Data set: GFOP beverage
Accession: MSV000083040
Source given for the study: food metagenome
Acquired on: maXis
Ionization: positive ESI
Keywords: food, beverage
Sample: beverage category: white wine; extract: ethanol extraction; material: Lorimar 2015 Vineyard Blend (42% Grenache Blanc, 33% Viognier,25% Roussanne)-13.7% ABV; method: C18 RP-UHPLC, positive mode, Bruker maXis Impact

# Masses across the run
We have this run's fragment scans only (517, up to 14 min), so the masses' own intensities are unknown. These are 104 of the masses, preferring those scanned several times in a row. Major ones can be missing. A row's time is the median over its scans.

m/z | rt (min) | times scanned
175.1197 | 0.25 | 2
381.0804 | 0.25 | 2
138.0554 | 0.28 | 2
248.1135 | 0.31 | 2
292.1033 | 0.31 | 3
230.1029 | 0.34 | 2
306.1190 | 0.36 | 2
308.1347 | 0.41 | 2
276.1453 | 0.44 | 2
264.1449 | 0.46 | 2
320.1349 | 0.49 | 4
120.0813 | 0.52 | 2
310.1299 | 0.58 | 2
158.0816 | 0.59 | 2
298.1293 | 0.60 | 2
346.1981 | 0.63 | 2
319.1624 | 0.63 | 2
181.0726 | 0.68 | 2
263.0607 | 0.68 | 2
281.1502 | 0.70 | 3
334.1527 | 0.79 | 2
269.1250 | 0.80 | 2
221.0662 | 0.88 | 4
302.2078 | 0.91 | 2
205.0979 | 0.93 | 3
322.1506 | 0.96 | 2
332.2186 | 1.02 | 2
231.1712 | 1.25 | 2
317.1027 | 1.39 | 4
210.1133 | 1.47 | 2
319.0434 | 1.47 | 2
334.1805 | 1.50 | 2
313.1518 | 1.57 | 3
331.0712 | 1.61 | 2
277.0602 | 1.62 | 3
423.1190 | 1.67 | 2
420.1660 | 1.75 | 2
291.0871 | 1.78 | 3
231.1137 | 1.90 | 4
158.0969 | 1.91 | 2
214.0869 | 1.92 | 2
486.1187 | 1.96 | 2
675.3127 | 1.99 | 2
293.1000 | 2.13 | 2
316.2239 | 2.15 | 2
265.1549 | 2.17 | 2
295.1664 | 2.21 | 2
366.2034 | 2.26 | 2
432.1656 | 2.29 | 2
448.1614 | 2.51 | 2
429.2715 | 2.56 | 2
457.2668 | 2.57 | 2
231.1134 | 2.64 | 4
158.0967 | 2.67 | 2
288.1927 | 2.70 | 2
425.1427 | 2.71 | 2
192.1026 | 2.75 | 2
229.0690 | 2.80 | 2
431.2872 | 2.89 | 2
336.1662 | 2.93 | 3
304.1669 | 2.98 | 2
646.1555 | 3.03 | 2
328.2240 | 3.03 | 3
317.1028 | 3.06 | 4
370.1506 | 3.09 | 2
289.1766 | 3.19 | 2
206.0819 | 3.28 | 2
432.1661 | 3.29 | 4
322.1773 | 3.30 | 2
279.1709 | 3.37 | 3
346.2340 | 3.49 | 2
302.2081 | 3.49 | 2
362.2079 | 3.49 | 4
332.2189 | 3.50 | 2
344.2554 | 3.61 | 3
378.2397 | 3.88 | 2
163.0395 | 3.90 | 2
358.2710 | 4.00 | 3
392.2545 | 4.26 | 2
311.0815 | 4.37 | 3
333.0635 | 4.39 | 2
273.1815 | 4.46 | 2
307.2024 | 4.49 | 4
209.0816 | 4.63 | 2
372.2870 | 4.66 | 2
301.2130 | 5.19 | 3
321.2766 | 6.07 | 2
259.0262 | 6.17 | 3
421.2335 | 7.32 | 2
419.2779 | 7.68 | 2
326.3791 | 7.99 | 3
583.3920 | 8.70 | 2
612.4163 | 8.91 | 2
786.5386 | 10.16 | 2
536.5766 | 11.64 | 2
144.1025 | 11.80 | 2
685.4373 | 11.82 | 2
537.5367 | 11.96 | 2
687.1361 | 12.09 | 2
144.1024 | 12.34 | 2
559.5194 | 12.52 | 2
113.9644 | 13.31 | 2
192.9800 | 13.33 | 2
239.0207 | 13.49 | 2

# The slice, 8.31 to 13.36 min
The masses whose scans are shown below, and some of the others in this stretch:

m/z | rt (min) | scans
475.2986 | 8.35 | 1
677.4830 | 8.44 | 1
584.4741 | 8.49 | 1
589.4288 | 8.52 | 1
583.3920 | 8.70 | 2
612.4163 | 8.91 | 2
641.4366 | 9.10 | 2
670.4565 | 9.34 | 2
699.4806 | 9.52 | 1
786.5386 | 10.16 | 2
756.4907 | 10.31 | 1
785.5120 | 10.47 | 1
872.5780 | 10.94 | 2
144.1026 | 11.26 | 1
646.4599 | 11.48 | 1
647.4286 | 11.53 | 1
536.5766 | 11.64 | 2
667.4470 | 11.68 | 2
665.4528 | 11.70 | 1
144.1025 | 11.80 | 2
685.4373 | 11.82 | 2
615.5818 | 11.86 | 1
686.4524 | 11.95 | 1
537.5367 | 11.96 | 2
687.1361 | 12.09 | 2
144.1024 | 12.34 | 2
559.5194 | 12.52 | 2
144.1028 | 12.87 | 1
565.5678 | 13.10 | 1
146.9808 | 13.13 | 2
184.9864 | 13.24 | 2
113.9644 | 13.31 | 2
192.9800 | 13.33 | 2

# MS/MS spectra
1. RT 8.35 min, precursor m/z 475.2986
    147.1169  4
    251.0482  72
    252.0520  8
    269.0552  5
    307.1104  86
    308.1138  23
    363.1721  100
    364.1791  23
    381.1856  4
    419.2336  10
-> Ion C28H44O4P+, likely [M+H]+ of C28H43O4P; structure open. Class: Organic phosphoric acids and derivatives.
Peak formulas, by exact mass: 147.1169 C11H15+; 251.0482 C12H12O4P+; 307.1104 C16H20O4P+; 363.1721 C20H28O4P+

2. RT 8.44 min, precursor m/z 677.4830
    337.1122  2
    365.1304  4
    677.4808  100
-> Tentative composition C34H70NaO11+. Another ion of the same compound would help confirm this.

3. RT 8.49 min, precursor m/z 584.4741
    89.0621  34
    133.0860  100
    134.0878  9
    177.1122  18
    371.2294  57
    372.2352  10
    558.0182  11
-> [M+NH4]+ of C30H62O9; a weak lead is CCCCCCCCCCCCCCOCCOCCOCCOCCOCCOCCOCCOCCO or something close to it.
Peak formulas, by exact mass: 133.0860 C6H13O3+; 177.1122 C8H17O4+; 371.2294 C16H35O9+

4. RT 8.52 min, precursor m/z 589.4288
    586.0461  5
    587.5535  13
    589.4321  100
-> Comes out with scan 3, and together they fit one molecule, C30H62O9, as [M+NH4]+ there and [M+Na]+ here. So this ion is probably C30H62NaO9+.

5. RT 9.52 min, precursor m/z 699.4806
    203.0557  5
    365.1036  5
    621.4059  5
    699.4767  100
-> Tentative composition C39H70O8P+. What was isolated is the M+2 isotope of that ion.

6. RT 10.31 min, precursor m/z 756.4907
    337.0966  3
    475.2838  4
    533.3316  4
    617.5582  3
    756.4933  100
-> Tentative composition C44H72NO5P2+.

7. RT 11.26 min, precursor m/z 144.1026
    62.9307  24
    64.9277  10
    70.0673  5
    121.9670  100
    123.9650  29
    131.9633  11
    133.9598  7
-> Reads as inorganic or metal-containing ion.

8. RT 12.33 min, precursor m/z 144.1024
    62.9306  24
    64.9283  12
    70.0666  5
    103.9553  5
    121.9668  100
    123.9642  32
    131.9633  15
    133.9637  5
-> Reads as inorganic or metal-containing ion.

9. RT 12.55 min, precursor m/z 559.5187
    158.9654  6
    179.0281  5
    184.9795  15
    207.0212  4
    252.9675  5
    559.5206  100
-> Reads as inorganic or metal-containing ion.

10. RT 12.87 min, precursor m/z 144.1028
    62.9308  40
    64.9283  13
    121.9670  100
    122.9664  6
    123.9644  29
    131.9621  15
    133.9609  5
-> Reads as inorganic or metal-containing ion.

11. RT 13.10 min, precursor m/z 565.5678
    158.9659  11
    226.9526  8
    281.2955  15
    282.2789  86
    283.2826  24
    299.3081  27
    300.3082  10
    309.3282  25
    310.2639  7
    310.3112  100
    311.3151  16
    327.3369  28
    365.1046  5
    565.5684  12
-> [M+H]+ of C36H72N2O2; a weak lead is N-[2-(hexadecanoylamino)ethyl]octadecanamide, CCCCCCCCCCCCCCCCCC(=O)NCCNC(=O)CCCCCCCCCCCCCCC or something close to it.

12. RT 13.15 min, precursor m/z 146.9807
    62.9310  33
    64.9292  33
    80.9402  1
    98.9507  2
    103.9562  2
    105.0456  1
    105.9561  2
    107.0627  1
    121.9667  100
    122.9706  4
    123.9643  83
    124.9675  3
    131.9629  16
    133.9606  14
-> Reads as inorganic or metal-containing ion.

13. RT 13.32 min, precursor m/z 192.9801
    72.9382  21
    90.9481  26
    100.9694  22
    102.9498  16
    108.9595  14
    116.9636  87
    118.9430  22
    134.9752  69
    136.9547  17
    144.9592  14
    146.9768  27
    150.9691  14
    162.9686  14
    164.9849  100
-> Reads as inorganic or metal-containing ion.

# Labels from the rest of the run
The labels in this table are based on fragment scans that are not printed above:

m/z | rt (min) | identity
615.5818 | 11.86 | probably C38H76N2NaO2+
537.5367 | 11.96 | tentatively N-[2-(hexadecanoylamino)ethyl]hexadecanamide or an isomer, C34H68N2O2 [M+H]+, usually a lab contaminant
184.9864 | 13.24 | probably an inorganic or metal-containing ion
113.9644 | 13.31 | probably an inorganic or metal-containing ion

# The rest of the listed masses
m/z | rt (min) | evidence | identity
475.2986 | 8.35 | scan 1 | probably C28H43O4P [M+H]+
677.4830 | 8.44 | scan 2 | tentatively C34H70NaO11+
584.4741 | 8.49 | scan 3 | tentatively CCCCCCCCCCCCCCOCCOCCOCCOCCOCCOCCOCCOCCO or an isomer, C30H62O9 [M+NH4]+, usually a lab contaminant
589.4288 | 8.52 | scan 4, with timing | probably [M+Na]+ of the molecule that gives 584.4741 (tentatively CCCCCCCCCCCCCCOCCOCCOCCOCCOCCOCCOCCOCCO or an isomer), usually a lab contaminant
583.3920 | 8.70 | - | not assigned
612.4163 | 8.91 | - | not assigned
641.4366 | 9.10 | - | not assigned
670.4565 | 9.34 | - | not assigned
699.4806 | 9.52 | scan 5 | perhaps an isotope peak of C39H70O8P+
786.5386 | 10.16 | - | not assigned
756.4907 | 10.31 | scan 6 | tentatively C44H72NO5P2+
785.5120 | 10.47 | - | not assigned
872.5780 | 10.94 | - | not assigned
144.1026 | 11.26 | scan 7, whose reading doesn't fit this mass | not assigned
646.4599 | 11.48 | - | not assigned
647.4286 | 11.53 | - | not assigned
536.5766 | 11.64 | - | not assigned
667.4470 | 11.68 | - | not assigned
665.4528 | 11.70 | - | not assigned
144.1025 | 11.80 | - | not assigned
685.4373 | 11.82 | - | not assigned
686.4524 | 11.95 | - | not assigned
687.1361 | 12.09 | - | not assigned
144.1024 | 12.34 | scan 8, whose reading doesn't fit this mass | not assigned
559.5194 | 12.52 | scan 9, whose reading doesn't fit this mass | not assigned
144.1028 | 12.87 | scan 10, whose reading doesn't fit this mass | not assigned
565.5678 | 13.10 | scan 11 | tentatively N-[2-(hexadecanoylamino)ethyl]octadecanamide or an isomer, C36H72N2O2 [M+H]+, usually a lab contaminant
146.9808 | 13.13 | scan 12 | probably an inorganic or metal-containing ion
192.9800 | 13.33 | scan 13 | probably an inorganic or metal-containing ion

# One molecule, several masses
- At 8.49 min, 2 masses probably come from one molecule, tentatively CCCCCCCCCCCCCCOCCOCCOCCOCCOCCOCCOCCOCCO or an isomer (C30H62O9), usually a lab contaminant: 584.4741 [M+NH4]+ and 589.4288 [M+Na]+.